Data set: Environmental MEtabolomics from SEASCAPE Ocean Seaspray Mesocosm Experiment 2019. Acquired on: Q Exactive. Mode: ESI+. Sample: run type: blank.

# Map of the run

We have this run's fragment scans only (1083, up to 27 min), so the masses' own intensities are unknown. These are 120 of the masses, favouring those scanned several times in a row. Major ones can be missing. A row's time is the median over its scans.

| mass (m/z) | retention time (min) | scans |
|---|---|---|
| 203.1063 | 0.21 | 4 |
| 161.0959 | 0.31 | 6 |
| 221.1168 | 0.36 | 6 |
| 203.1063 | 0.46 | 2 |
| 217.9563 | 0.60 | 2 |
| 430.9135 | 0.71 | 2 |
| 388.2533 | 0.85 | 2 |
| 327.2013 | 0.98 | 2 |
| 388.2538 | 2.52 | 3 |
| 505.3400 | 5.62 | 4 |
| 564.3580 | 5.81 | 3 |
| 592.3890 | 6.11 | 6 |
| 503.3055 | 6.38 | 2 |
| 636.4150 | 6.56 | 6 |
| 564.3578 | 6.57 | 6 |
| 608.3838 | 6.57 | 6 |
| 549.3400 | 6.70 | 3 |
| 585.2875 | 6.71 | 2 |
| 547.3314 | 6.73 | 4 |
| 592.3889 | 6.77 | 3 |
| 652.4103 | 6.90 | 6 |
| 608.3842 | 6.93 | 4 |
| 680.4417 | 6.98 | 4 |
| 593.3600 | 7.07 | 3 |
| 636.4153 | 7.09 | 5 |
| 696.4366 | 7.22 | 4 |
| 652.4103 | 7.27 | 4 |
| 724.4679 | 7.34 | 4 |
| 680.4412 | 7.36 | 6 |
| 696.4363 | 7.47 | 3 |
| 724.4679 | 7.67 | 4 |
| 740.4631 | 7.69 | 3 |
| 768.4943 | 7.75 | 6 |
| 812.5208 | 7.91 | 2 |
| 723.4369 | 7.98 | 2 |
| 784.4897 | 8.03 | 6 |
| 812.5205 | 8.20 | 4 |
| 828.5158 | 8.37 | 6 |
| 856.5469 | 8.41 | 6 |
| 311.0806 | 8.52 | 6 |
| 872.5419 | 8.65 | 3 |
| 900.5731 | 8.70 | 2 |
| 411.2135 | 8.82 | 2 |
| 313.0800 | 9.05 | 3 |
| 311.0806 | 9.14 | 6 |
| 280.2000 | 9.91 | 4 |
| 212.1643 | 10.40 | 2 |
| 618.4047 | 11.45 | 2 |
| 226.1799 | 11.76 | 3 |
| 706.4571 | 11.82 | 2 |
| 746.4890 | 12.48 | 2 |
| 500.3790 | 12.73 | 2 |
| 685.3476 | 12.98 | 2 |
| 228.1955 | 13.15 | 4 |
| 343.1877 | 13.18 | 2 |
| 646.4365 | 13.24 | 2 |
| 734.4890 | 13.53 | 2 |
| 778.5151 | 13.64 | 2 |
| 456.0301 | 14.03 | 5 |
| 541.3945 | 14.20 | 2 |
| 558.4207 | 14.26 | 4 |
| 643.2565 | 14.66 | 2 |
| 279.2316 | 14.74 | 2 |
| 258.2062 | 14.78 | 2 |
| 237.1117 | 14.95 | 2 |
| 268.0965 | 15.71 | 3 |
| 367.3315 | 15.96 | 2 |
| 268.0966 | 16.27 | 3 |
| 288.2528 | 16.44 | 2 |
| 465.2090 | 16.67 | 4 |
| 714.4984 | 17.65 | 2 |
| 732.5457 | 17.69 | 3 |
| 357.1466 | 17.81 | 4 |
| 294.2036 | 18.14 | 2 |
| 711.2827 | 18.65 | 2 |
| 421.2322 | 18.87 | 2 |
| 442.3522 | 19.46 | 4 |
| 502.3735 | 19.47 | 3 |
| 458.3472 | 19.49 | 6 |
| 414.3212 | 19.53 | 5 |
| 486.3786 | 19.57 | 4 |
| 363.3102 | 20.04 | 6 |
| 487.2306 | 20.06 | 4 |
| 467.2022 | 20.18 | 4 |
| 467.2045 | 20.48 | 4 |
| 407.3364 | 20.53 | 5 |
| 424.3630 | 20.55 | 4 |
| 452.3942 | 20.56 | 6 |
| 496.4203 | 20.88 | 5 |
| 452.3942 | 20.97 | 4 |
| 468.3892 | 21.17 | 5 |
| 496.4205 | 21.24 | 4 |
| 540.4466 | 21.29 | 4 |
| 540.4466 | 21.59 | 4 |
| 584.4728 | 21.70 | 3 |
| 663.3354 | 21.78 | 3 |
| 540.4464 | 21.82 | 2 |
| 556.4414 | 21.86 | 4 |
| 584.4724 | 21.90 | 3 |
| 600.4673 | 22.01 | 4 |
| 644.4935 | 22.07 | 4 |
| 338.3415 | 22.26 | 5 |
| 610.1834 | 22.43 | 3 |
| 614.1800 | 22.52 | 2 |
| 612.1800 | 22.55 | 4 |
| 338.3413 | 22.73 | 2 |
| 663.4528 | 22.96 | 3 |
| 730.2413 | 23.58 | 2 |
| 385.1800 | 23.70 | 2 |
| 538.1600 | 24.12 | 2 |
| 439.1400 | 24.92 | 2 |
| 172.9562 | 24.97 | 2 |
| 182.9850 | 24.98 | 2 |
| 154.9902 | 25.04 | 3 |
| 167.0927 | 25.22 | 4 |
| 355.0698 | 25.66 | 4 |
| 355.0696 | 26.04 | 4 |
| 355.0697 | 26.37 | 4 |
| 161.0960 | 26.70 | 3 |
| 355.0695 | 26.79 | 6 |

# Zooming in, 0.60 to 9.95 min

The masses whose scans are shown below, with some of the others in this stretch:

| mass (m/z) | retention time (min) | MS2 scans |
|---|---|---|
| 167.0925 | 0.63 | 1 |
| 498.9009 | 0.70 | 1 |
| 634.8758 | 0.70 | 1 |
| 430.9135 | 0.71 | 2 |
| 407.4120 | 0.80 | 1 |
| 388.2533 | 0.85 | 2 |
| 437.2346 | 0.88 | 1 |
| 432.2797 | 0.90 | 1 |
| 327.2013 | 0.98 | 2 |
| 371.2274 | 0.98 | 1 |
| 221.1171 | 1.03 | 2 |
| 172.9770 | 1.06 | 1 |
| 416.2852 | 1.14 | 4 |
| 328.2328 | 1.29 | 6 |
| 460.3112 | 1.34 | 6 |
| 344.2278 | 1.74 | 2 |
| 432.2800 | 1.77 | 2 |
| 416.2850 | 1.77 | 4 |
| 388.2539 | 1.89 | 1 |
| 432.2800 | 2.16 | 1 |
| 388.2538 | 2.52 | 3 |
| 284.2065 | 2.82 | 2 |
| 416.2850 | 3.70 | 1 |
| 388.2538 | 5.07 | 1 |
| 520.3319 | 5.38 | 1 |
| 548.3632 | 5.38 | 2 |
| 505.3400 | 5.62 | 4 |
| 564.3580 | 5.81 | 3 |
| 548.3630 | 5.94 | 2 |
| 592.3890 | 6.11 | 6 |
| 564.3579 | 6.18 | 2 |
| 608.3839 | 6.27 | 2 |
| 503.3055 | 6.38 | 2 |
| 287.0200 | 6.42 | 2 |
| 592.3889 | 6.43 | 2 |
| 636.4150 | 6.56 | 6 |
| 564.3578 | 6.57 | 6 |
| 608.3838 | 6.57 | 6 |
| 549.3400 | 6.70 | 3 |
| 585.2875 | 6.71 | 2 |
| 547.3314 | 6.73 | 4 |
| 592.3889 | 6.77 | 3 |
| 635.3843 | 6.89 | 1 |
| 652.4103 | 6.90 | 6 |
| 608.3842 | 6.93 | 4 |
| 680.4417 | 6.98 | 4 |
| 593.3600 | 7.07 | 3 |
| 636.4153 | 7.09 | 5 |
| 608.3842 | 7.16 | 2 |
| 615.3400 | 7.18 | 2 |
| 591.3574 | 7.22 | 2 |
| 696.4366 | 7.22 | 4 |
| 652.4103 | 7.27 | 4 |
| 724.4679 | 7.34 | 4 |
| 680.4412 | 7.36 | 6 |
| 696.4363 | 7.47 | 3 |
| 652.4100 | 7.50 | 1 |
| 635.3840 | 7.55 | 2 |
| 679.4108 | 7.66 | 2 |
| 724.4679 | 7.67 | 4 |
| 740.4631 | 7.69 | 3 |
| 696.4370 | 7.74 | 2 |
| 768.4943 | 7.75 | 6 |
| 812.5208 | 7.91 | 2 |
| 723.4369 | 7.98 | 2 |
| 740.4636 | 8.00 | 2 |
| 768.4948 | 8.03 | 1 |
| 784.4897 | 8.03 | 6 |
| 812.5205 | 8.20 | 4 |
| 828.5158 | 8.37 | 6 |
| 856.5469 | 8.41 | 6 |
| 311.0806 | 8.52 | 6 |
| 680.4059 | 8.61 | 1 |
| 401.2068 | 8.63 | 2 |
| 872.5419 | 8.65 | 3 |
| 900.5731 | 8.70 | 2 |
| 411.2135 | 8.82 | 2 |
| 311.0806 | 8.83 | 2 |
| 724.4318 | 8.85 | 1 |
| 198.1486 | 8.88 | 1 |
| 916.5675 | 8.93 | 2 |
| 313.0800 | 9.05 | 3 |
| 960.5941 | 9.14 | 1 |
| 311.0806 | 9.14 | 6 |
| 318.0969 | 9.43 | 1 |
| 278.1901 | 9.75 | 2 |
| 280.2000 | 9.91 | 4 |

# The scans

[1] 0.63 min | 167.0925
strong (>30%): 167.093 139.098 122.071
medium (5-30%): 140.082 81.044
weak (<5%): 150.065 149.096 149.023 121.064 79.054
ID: Likely formula C7H10N4O ([M+H]+, ion C7H11N4O+). Likely class: Diazines.
Structure candidates for C7H10N4O [M+H]+, most likely first: 4-amino-5-formamidomethyl-2-methylpyrimidine, Cc1ncc(CNC=O)c(N)n1 49% | none of these 51%
Peaks: m/z 81.044 C4H5N2+ (C3H6N2O lost) | m/z 122.071 C6H8N3+ (CH3NO lost) | m/z 139.098 C6H11N4+ (CO lost) | m/z 140.082 C6H10N3O+ (HCN lost) | m/z 150.065 C7H8N3O+ (NH3 lost) | m/z 167.093 C7H11N4O+ precursor

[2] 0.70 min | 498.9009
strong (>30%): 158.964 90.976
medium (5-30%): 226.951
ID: Likely salt cluster ion.

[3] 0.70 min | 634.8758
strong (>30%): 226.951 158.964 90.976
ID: Likely salt cluster ion.

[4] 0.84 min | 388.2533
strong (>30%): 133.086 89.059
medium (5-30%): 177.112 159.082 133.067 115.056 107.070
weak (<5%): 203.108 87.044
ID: [M+NH4]+ of C16H34O9, probably Octaethylene glycol, OCCOCCOCCOCCOCCOCCOCCOCCO.
Structure candidates for C16H34O9 [M+NH4]+, most likely first: Octaethylene glycol, OCCOCCOCCOCCOCCOCCOCCOCCO 89% | none of these 11%
Peaks: m/z 89.059 C4H9O2+ (*CCOCCO) | m/z 107.070 C4H11O3+ (*OCCOCCO) | m/z 133.086 C6H13O3+ (*CCOCCOCCO) | m/z 177.112 C8H17O4+ (*CCOCCOCCOCCO)

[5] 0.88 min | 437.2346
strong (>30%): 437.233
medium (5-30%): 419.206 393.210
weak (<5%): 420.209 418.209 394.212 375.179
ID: Tentatively Nonaethylene glycol, OCCOCCOCCOCCOCCOCCOCCOCCOCCO or a related isomer (C18H38O10, [M+Na]+).

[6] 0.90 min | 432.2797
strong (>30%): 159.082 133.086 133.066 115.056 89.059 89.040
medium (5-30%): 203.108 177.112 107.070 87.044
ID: Comes out with scan 5, and the two masses fit one molecule, C18H38O10, as [M+Na]+ there and [M+NH4]+ here. [M+NH4]+ of C18H38O10, probably Nonaethylene glycol, OCCOCCOCCOCCOCCOCCOCCOCCOCCO.

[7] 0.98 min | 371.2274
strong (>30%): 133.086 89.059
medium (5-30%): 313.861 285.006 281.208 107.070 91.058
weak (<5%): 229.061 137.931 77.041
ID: [M+H]+ of C16H34O9, probably Octaethylene glycol, OCCOCCOCCOCCOCCOCCOCCOCCO. This scan alone may not settle the call.
Structure candidates for C16H34O9 [M+H]+, most likely first: Octaethylene glycol, OCCOCCOCCOCCOCCOCCOCCOCCO 81% | none of these 19%
Peaks: m/z 89.059 C4H9O2+ (*CCOCCO) | m/z 107.070 C4H11O3+ (*OCCOCCO) | m/z 133.086 C6H13O3+ (*CCOCCOCCO)

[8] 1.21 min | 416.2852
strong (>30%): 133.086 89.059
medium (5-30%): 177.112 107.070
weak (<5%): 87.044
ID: Likely formula C18H38O9 ([M+NH4]+, ion C18H42NO9+).
Structure candidates for C18H38O9 [M+NH4]+, most likely first: 3,6,9,12,15,18,21,24-octaoxahexacosan-1-ol, CCOCCOCCOCCOCCOCCOCCOCCOCCO 41% | none of these 59%
Peaks: m/z 89.059 C4H9O2+ | m/z 107.070 C4H11O3+ | m/z 133.086 C6H13O3+ | m/z 177.112 C8H17O4+

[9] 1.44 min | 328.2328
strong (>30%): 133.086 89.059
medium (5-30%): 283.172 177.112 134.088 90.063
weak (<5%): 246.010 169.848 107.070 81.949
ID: Tentatively CCOCCOCCOCCOCCOCCOCCO (C14H30O7, [M+NH4]+). This scan alone may not settle the call.
Structure candidates for C14H30O7 [M+NH4]+, most likely first: CCOCCOCCOCCOCCOCCOCCO 53% | none of these 47%
Peaks: m/z 89.059 C4H9O2+ | m/z 133.086 C6H13O3+ | m/z 177.112 C8H17O4+

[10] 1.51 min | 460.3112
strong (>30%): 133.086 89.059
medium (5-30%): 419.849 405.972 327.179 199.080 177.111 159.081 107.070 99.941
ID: Likely formula C20H42O10 ([M+NH4]+, ion C20H46NO10+). This scan alone may not settle the call.
Structure candidates for C20H42O10 [M+NH4]+, most likely first: PEG-10EO, CCOCCOCCOCCOCCOCCOCCOCCOCCOCCO 44% | none of these 56%
Peaks: m/z 89.059 C4H9O2+ | m/z 107.070 C4H11O3+ | m/z 133.086 C6H13O3+ | m/z 177.111 C8H17O4+ | m/z 199.080 C6H15O7+

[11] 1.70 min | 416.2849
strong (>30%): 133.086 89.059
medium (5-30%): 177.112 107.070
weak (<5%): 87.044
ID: Likely formula C18H38O9 ([M+NH4]+, ion C18H42NO9+).
Structure candidates for C18H38O9 [M+NH4]+, most likely first: 3,6,9,12,15,18,21,24-octaoxahexacosan-1-ol, CCOCCOCCOCCOCCOCCOCCOCCOCCO 41% | none of these 59%
Peaks: m/z 87.044 C4H7O2+ | m/z 89.059 C4H9O2+ | m/z 107.070 C4H11O3+ | m/z 133.086 C6H13O3+ | m/z 177.112 C8H17O4+

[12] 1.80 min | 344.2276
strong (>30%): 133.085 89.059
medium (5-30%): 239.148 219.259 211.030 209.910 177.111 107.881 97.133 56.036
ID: [M+NH4]+ of C14H30O8, probably heptaethylene glycol, OCCOCCOCCOCCOCCOCCOCCO. This scan alone may not settle the call.
Structure candidates for C14H30O8 [M+NH4]+, most likely first: heptaethylene glycol, OCCOCCOCCOCCOCCOCCOCCO 86% | none of these 14%
Peaks: m/z 89.059 C4H9O2+ (*CCOCCO) | m/z 133.085 C6H13O3+ (*CCOCCOCCO) | m/z 239.148 C10H23O6+ (*OCCOCCOCCOCCOCCO)

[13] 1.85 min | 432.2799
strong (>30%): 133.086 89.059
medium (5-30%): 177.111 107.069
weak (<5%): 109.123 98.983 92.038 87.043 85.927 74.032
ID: [M+NH4]+ of C18H38O10, probably Nonaethylene glycol, OCCOCCOCCOCCOCCOCCOCCOCCOCCO.
Structure candidates for C18H38O10 [M+NH4]+, most likely first: Nonaethylene glycol, OCCOCCOCCOCCOCCOCCOCCOCCOCCO 86% | none of these 14%
Peaks: m/z 87.043 C4H7O2+ | m/z 89.059 C4H9O2+ (*CCOCCO) | m/z 107.069 C4H11O3+ (*OCCOCCO) | m/z 133.086 C6H13O3+ (*CCOCCOCCO) | m/z 177.111 C8H17O4+ (*CCOCCOCCOCCO)

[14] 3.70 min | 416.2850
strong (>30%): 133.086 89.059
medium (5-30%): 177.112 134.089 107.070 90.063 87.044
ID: Likely formula C18H38O9 ([M+NH4]+, ion C18H42NO9+).
Structure candidates for C18H38O9 [M+NH4]+, most likely first: 3,6,9,12,15,18,21,24-octaoxahexacosan-1-ol, CCOCCOCCOCCOCCOCCOCCOCCOCCO 41% | none of these 59%
Peaks: m/z 87.044 C4H7O2+ | m/z 89.059 C4H9O2+ | m/z 107.070 C4H11O3+ | m/z 133.086 C6H13O3+ | m/z 177.112 C8H17O4+

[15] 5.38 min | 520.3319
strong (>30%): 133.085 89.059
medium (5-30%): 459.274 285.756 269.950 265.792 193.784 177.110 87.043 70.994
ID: Tentatively undecaethylene glycol, OCCOCCOCCOCCOCCOCCOCCOCCOCCOCCOCCO (C22H46O12, [M+NH4]+). This ion alone may not settle the call.
Peaks: m/z 87.043 C4H7O2+ | m/z 89.059 C4H9O2+ | m/z 133.085 C6H13O3+

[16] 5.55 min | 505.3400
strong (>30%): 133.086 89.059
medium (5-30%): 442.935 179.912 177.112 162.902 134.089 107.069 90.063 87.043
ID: Likely formula C22H46O11 ([M+NH4]+, ion C22H50NO11+). What was isolated is the M+1 isotope of that ion.

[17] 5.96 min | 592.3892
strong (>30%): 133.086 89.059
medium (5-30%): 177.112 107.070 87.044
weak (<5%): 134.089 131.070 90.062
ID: Likely formula C26H54O13 ([M+NH4]+, ion C26H58NO13+).
Structure candidates for C26H54O13 [M+NH4]+, most likely first: CCOCCOCCOCCOCCOCCOCCOCCOCCOCCOCCOCCOCCO 43% | OCCOCCOCCOCCOCCOCCCCOCCOCCOCCOCCOCCOCCO 5% | none of these 52%
Peaks: m/z 87.044 C4H7O2+ | m/z 89.059 C4H9O2+ | m/z 107.070 C4H11O3+ | m/z 133.086 C6H13O3+ | m/z 177.112 C8H17O4+

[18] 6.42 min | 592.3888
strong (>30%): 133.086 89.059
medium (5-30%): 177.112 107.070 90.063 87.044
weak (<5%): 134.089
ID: Likely formula C26H54O13 ([M+NH4]+, ion C26H58NO13+).
Structure candidates for C26H54O13 [M+NH4]+, most likely first: CCOCCOCCOCCOCCOCCOCCOCCOCCOCCOCCOCCOCCO 43% | OCCOCCOCCOCCOCCOCCCCOCCOCCOCCOCCOCCOCCO 5% | none of these 52%
Peaks: m/z 87.044 C4H7O2+ | m/z 89.059 C4H9O2+ | m/z 107.070 C4H11O3+ | m/z 133.086 C6H13O3+ | m/z 177.112 C8H17O4+

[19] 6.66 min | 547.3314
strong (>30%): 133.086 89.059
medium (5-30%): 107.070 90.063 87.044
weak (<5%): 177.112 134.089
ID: [M+H]+ of C24H50O13, probably dodecaethylene glycol, OCCOCCOCCOCCOCCOCCOCCOCCOCCOCCOCCOCCO. Likely class: Organooxygen compounds.
Structure candidates for C24H50O13 [M+H]+, most likely first: dodecaethylene glycol, OCCOCCOCCOCCOCCOCCOCCOCCOCCOCCOCCOCCO 84% | none of these 16%
Peaks: m/z 87.044 C4H7O2+ | m/z 89.059 C4H9O2+ (*CCOCCO) | m/z 107.070 C4H11O3+ (*OCCOCCO) | m/z 133.086 C6H13O3+ (*CCOCCOCCO)

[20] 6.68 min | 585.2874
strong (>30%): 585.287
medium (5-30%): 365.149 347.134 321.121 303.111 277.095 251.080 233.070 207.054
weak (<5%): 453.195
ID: Elutes with scan 19, and the two masses fit one molecule, C24H50O13, as [M+H]+ there and [M+K]+ here. The ion is then C24H50KO13+.

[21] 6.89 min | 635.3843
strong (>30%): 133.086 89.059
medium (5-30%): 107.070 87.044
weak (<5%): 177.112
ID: Likely HO-PEG14-OH, OCCOCCOCCOCCOCCOCCOCCOCCOCCOCCOCCOCCOCCOCCO or a close isomer (C28H58O15, [M+H]+).
Structure candidates for C28H58O15 [M+H]+, most likely first: HO-PEG14-OH, OCCOCCOCCOCCOCCOCCOCCOCCOCCOCCOCCOCCOCCOCCO 42% | none of these 58%
Peaks: m/z 87.044 C4H7O2+ | m/z 89.059 C4H9O2+ | m/z 107.070 C4H11O3+ | m/z 133.086 C6H13O3+

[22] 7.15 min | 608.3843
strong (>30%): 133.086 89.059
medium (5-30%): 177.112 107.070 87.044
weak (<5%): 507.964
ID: C26H54O14, seen as [M+NH4]+; assigned to HO-PEG13-OH, OCCOCCOCCOCCOCCOCCOCCOCCOCCOCCOCCOCCOCCO.
Structure candidates for C26H54O14 [M+NH4]+, most likely first: HO-PEG13-OH, OCCOCCOCCOCCOCCOCCOCCOCCOCCOCCOCCOCCOCCO 95% | none of these 5%
Peaks: m/z 87.044 C4H7O2+ | m/z 89.059 C4H9O2+ (*CCOCCO) | m/z 107.070 C4H11O3+ (*OCCOCCO) | m/z 133.086 C6H13O3+ (*CCOCCOCCO) | m/z 177.112 C8H17O4+ (*CCOCCOCCOCCO)

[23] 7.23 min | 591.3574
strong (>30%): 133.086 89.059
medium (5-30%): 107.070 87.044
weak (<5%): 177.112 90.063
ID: Comes out with scan 22, and the two masses fit one molecule, C26H54O14, as [M+NH4]+ there and [M+H]+ here. [M+H]+ of C26H54O14. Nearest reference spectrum HO-PEG13-OH, OCCOCCOCCOCCOCCOCCOCCOCCOCCOCCOCCOCCOCCO; the fit is partial, so an isomer is as likely.
Peaks: m/z 87.044 C4H7O2+ | m/z 89.059 C4H9O2+ | m/z 133.086 C6H13O3+ | m/z 177.112 C8H17O4+

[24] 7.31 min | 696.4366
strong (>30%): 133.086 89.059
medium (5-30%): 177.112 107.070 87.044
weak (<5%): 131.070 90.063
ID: [M+NH4]+ of C30H62O16, probably HO-PEG15-OH, OCCOCCOCCOCCOCCOCCOCCOCCOCCOCCOCCOCCOCCOCCOCCO.
Structure candidates for C30H62O16 [M+NH4]+, most likely first: HO-PEG15-OH, OCCOCCOCCOCCOCCOCCOCCOCCOCCOCCOCCOCCOCCOCCOCCO 89% | none of these 11%
Peaks: m/z 87.044 C4H7O2+ | m/z 89.059 C4H9O2+ (*CCOCCO) | m/z 107.070 C4H11O3+ (*OCCOCCO) | m/z 131.070 C6H11O3+ | m/z 133.086 C6H13O3+ (*CCOCCOCCO) | m/z 177.112 C8H17O4+ (*CCOCCOCCOCCO)

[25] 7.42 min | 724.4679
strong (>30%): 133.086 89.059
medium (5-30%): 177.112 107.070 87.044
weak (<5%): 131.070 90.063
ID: Ion formula probably C32H70NO16+.
Structure candidates for C32H66O16 [M+NH4]+, most likely first: OCCOCCOCCOCCOCCOCCOCCOCCCCOCCOCCOCCOCCOCCOCCOCCO (in silico) 11% | CCOCCOCCOCCOCCOCCOCCOCCOCCOCCOCCOCCOCCOCCOCCOCCO 4% | none of these 85%
Peaks: m/z 87.044 C4H7O2+ | m/z 89.059 C4H9O2+ | m/z 107.070 C4H11O3+ | m/z 133.086 C6H13O3+ | m/z 177.112 C8H17O4+

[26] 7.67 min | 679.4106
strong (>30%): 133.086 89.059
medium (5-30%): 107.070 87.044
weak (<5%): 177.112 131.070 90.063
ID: [M+H]+ of C30H62O16, probably HO-PEG15-OH, OCCOCCOCCOCCOCCOCCOCCOCCOCCOCCOCCOCCOCCOCCOCCO. Likely class: Organooxygen compounds.
Structure candidates for C30H62O16 [M+H]+, most likely first: HO-PEG15-OH, OCCOCCOCCOCCOCCOCCOCCOCCOCCOCCOCCOCCOCCOCCOCCO 86% | none of these 14%
Peaks: m/z 87.044 C4H7O2+ | m/z 89.059 C4H9O2+ (*CCOCCO) | m/z 107.070 C4H11O3+ (*OCCOCCO) | m/z 133.086 C6H13O3+ (*CCOCCOCCO)

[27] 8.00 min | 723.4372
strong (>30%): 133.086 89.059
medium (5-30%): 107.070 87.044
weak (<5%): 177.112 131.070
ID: C32H66O17, seen as [M+H]+; assigned to HO-PEG16-OH, OCCOCCOCCOCCOCCOCCOCCOCCOCCOCCOCCOCCOCCOCCOCCOCCO.
Structure candidates for C32H66O17 [M+H]+, most likely first: HO-PEG16-OH, OCCOCCOCCOCCOCCOCCOCCOCCOCCOCCOCCOCCOCCOCCOCCOCCO 95% | none of these 5%
Peaks: m/z 87.044 C4H7O2+ | m/z 89.059 C4H9O2+ (*CCOCCO) | m/z 107.070 C4H11O3+ (*OCCOCCO) | m/z 133.086 C6H13O3+ (*CCOCCOCCO)

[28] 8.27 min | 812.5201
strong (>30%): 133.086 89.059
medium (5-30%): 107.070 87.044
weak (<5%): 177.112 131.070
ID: Likely formula C36H74O18 ([M+NH4]+, ion C36H78NO18+). Likely class: Organooxygen compounds.
Peaks: m/z 87.044 C4H7O2+ | m/z 89.059 C4H9O2+ | m/z 107.070 C4H11O3+ | m/z 131.070 C6H11O3+ | m/z 133.086 C6H13O3+ | m/z 177.112 C8H17O4+

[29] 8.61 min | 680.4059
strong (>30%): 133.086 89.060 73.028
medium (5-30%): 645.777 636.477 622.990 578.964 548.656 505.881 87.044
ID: Likely formula C29H58O16 ([M+NH4]+, ion C29H62NO16+).
Structure candidates for C29H58O16 [M+NH4]+, most likely first: O=COCCOCCOCCOCCOCCOCCOCCOCCOCCOCCOCCOCCOCCOCCO (in silico) 18% | O=C(O)CCOCCOCCOCCOCCOCCOCCOCCOCCOCCOCCOCCOCCOCCO 7% | COC(=O)COCCOCCOCCOCCOCCOCCOCCOCCOCCOCCOCCOCCOCCO 4% | none of these 71%
Peaks: m/z 73.028 C3H5O2+ | m/z 87.044 C4H7O2+ | m/z 89.060 C4H9O2+ | m/z 133.086 C6H13O3+

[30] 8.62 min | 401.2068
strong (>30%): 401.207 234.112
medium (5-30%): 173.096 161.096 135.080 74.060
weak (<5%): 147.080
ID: Likely formula C22H28N2O5 ([M+H]+, ion C22H29N2O5+).
Structure candidates for C22H28N2O5 [M+H]+, most likely first: CC(Cc1ccc(OCC2CNC(=O)O2)cc1)NCC(O)COc1ccccc1 (in silico) 20% | none of these 80%
Peaks: m/z 74.060 C3H8NO+ | m/z 135.080 C9H11O+ | m/z 161.096 C11H13O+ | m/z 173.096 C12H13O+ | m/z 234.112 C13H16NO3+ | m/z 401.207 C22H29N2O5+ precursor

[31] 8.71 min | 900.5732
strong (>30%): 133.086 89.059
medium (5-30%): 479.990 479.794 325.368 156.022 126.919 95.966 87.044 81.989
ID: Low-mass fragments fit 133.086 C6H13O3+, 89.059 C4H9O2+, 87.044 C4H7O2+.

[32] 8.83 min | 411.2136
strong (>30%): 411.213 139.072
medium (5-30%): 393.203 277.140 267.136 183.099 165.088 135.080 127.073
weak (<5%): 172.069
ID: Likely formula C21H26N6O3 ([M+H]+, ion C21H27N6O3+).
Structure candidates for C21H26N6O3 [M+H]+, most likely first: CC(C)(c1ccc(O)cc1)c1ccc(OCC(O)CNc2nc(N)nc(N)n2)cc1 (in silico) 21% | none of these 79%
Peaks: m/z 135.080 C9H11O+ | m/z 165.088 C6H9N6+ | m/z 183.099 C6H11N6O+ | m/z 277.140 C12H17N6O2+ | m/z 393.203 C21H25N6O2+ (H2O lost) | m/z 411.213 C21H27N6O3+ precursor

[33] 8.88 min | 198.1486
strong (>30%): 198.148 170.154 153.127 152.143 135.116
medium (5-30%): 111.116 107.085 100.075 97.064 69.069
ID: Ion formula C11H20NO2+; adduct and structure open.
Structure candidates for C11H19NO2 [M+H]+, most likely first: azacyclododecane-2,12-dione, O=C1CCCCCCCCCC(=O)N1 11% | none of these 89%
Peaks: m/z 69.069 C5H9+ | m/z 97.064 C6H9O+ | m/z 100.075 C5H10NO+ (C6H10O lost) | m/z 107.085 C8H11+ (C3H9NO2 lost) | m/z 111.116 C8H15+ (C3H5NO2 lost) | m/z 135.116 C10H15+ (CH5NO2 lost) | m/z 152.143 C10H18N+ (CH2O2 lost) | m/z 153.127 C10H17O+ (CH3NO lost) | m/z 170.154 C10H20NO+ (CO lost) | m/z 198.148 C11H20NO2+ precursor

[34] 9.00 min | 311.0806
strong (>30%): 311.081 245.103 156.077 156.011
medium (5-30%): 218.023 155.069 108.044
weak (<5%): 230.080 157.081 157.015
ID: [M+H]+, C12H14N4O4S, c1cc(S(=O)(=O)Nc2cc(OC)nc(OC)n2)ccc1N, Sulfadimethoxine [level 2].
Peaks: m/z 108.044 C6H6NO+ | m/z 155.069 C8H11O3+ | m/z 156.011 C6H6NO2S+ (*S(=O)(=O)c1ccc(N)cc1) | m/z 156.077 C6H10N3O2+ (*Nc1cc(OC)nc(OC)n1) | m/z 218.023 C6H8N3O4S+ (*S(=O)(=O)Nc1cc(OC)nc(OC)n1) | m/z 245.103 C12H13N4O2+ (H2O2S lost) | m/z 311.081 C12H15N4O4S+ precursor

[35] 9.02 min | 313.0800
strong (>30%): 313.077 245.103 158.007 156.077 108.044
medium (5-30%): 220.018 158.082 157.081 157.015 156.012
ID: Low-mass fragments fit 156.077 C6H10N3O2+, 108.044 C6H6NO+.

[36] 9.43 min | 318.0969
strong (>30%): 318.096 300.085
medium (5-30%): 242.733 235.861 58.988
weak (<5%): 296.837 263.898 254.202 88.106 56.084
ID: Losses from the precursor: H2O to 300.085. Candidate ion formulas, none certain: C16H16NO6+, score 0.57. Top candidate: [M+H]+ of C16H15NO6.

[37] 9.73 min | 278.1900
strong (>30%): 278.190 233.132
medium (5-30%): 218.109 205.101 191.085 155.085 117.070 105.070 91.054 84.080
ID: [M+H]+, C20H23N, CN(C)CCC=C1c2ccccc2CCc2ccccc21, Amitriptyline [level 2].
Peaks: m/z 84.080 C5H10N+ | m/z 91.054 C7H7+ benzyl/tropylium | m/z 105.070 C8H9+ | m/z 117.070 C9H9+ | m/z 155.085 C12H11+ | m/z 191.085 C15H11+ (C5H13N lost) | m/z 205.101 C16H13+ (*C=C1c2ccccc2CCc2ccccc21) | m/z 233.132 C18H17+ (C2H7N lost) | m/z 278.190 C20H24N+ precursor

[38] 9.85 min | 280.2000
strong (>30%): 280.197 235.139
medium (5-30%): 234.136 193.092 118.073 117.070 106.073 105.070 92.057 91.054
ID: Low-mass fragments fit 117.070 C9H9+, 105.070 C8H9+, 91.054 C7H7+.

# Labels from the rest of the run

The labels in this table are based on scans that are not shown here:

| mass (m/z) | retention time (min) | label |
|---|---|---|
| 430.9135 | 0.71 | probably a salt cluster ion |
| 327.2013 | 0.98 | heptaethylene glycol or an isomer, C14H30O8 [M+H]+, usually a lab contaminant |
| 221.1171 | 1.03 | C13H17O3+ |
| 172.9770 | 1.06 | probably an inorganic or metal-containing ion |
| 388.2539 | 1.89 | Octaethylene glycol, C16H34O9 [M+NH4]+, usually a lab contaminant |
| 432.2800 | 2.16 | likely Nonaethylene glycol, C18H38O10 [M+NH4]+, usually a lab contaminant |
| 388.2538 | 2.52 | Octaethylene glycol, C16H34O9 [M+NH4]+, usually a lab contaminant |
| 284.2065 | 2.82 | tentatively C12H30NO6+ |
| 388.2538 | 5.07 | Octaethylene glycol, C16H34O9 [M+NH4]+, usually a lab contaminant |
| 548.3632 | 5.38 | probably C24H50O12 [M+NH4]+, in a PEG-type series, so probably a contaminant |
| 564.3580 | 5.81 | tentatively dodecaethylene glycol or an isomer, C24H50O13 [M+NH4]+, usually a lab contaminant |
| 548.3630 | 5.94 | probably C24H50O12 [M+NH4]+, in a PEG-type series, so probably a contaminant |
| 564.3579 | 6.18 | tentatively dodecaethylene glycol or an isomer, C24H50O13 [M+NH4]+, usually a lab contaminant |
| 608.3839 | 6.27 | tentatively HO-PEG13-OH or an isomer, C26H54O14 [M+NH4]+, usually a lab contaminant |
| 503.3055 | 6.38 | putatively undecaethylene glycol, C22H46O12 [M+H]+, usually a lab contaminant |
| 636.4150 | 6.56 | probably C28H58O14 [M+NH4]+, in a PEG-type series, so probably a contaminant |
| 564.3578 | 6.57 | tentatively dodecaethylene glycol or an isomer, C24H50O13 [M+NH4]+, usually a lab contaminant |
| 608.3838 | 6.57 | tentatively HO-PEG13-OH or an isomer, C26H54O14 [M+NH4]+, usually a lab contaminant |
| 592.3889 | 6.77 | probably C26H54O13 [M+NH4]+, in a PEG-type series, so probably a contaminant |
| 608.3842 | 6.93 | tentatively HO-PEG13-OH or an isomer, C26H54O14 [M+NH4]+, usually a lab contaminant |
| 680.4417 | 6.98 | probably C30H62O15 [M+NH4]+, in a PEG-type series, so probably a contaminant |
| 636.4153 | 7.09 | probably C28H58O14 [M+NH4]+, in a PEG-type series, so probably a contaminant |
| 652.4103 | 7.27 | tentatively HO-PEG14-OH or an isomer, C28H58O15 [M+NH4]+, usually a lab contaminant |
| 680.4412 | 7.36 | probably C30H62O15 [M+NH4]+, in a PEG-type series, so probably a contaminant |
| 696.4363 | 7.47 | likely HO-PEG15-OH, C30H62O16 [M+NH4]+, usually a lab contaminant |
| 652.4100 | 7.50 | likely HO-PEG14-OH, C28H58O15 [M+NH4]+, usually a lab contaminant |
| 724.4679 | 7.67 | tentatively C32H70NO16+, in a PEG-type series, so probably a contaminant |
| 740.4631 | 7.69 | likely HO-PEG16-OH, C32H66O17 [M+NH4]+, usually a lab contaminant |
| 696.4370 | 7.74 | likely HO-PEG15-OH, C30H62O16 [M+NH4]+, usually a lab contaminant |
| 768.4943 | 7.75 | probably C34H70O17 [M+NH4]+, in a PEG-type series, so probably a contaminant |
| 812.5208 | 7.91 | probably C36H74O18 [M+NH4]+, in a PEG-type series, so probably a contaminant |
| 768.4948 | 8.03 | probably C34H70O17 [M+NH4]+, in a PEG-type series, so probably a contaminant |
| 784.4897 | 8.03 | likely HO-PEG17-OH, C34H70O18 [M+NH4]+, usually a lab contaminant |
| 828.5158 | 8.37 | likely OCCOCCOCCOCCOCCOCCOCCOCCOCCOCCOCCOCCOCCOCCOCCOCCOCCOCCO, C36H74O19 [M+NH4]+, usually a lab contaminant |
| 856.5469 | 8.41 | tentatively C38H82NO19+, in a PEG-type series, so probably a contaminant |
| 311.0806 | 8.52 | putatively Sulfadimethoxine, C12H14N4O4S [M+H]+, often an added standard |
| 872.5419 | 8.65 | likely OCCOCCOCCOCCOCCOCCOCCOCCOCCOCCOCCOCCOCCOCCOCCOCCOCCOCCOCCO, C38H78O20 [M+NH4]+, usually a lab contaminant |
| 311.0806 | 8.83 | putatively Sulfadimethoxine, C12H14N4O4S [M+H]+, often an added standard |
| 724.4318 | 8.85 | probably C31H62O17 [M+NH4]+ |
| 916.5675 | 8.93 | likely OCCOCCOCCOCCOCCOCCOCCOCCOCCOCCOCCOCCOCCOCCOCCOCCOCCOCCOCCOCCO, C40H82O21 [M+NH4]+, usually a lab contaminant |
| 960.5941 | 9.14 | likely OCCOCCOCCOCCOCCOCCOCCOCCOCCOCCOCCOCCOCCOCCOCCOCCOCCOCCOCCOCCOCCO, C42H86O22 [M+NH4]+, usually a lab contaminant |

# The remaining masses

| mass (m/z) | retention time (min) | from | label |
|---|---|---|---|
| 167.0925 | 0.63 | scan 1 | probably C7H10N4O [M+H]+ |
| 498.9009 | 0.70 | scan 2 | probably a salt cluster ion |
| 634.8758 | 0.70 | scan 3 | probably a salt cluster ion |
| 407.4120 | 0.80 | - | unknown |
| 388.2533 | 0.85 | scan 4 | likely Octaethylene glycol, C16H34O9 [M+NH4]+, usually a lab contaminant |
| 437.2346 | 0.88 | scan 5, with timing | probably [M+Na]+ of the molecule that gives 432.2797 (likely Nonaethylene glycol), usually a lab contaminant |
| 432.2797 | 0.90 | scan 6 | likely Nonaethylene glycol, C18H38O10 [M+NH4]+, usually a lab contaminant |
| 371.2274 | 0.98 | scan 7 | likely Octaethylene glycol, C16H34O9 [M+H]+, usually a lab contaminant |
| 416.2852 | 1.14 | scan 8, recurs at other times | probably C18H38O9 [M+NH4]+ (perhaps background, or a peak's tail) |
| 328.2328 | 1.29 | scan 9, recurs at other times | tentatively CCOCCOCCOCCOCCOCCOCCO, C14H30O7 [M+NH4]+, usually a lab contaminant (perhaps background, or a peak's tail) |
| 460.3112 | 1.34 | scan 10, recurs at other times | probably C20H42O10 [M+NH4]+ (perhaps background, or a peak's tail) |
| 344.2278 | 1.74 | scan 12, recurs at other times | likely heptaethylene glycol, C14H30O8 [M+NH4]+, usually a lab contaminant (perhaps background, or a peak's tail) |
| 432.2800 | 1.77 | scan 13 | likely Nonaethylene glycol, C18H38O10 [M+NH4]+, usually a lab contaminant |
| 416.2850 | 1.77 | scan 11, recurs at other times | probably C18H38O9 [M+NH4]+ (perhaps background, or a peak's tail) |
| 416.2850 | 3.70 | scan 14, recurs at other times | probably C18H38O9 [M+NH4]+ (perhaps background, or a peak's tail) |
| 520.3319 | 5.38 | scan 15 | tentatively undecaethylene glycol, C22H46O12 [M+NH4]+, usually a lab contaminant |
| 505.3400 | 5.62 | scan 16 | perhaps an isotope peak of C22H50NO11+ |
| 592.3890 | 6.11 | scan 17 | probably C26H54O13 [M+NH4]+, in a PEG-type series, so probably a contaminant |
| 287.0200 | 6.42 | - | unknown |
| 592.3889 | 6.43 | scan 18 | probably C26H54O13 [M+NH4]+, in a PEG-type series, so probably a contaminant |
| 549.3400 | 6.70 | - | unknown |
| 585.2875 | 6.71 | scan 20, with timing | probably [M+K]+ of the molecule that gives 547.3314 (likely dodecaethylene glycol), usually a lab contaminant |
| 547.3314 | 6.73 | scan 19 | likely dodecaethylene glycol, C24H50O13 [M+H]+, usually a lab contaminant |
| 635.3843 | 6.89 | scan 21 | likely HO-PEG14-OH or an isomer, C28H58O15 [M+H]+, usually a lab contaminant |
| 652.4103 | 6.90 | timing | probably [M+NH4]+ of the molecule that gives 635.3843 (likely HO-PEG14-OH or an isomer), usually a lab contaminant |
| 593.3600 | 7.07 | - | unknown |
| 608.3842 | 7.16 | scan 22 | HO-PEG13-OH, C26H54O14 [M+NH4]+, usually a lab contaminant |
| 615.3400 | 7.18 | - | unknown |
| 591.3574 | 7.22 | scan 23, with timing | probably [M+H]+ of the molecule that gives 608.3842 (HO-PEG13-OH), usually a lab contaminant |
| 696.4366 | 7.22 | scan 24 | likely HO-PEG15-OH, C30H62O16 [M+NH4]+, usually a lab contaminant |
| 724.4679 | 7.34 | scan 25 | tentatively C32H70NO16+, in a PEG-type series, so probably a contaminant |
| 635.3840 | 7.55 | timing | probably [M+H]+ of the molecule that gives 652.4100 (likely HO-PEG14-OH), usually a lab contaminant |
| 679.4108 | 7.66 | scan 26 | likely HO-PEG15-OH, C30H62O16 [M+H]+, usually a lab contaminant |
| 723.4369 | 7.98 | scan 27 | HO-PEG16-OH, C32H66O17 [M+H]+, usually a lab contaminant |
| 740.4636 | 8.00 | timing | probably [M+NH4]+ of the molecule that gives 723.4369 (HO-PEG16-OH), usually a lab contaminant |
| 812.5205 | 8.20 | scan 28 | probably C36H74O18 [M+NH4]+, in a PEG-type series, so probably a contaminant |
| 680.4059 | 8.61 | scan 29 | probably C29H58O16 [M+NH4]+ |
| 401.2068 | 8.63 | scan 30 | probably C22H28N2O5 [M+H]+ |
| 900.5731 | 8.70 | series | likely a PEG-type polymer or detergent, one of a series 44.026 Da apart in neutral mass |
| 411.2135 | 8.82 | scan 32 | probably C21H26N6O3 [M+H]+ |
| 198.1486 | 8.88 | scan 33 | C11H20NO2+ |
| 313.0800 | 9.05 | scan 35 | unknown |
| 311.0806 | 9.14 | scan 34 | putatively Sulfadimethoxine, C12H14N4O4S [M+H]+, often an added standard |
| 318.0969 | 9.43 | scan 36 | unknown |
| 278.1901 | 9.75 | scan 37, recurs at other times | putatively Amitriptyline, C20H23N [M+H]+ (perhaps background, or a peak's tail) |
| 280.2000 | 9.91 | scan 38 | unknown |

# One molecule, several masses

- At 0.90 min, 2 masses probably come from one molecule, likely Nonaethylene glycol (C18H38O10), usually a lab contaminant: 432.2797 [M+NH4]+ and 437.2346 [M+Na]+.
- At 6.73 min, 2 masses probably come from one molecule, likely dodecaethylene glycol (C24H50O13), usually a lab contaminant: 547.3314 [M+H]+ and 585.2875 [M+K]+.
- At 6.89 min, 2 masses probably come from one molecule, likely HO-PEG14-OH or an isomer (C28H58O15), usually a lab contaminant: 635.3843 [M+H]+ and 652.4103 [M+NH4]+.
- At 7.16 min, 2 masses probably come from one molecule, HO-PEG13-OH (C26H54O14), usually a lab contaminant: 608.3842 [M+NH4]+ and 591.3574 [M+H]+.
- At 7.50 min, 2 masses probably come from one molecule, likely HO-PEG14-OH (C28H58O15), usually a lab contaminant: 652.4100 [M+NH4]+ and 635.3840 [M+H]+.
- At 7.98 min, 2 masses probably come from one molecule, HO-PEG16-OH (C32H66O17), usually a lab contaminant: 723.4369 [M+H]+ and 740.4636 [M+NH4]+.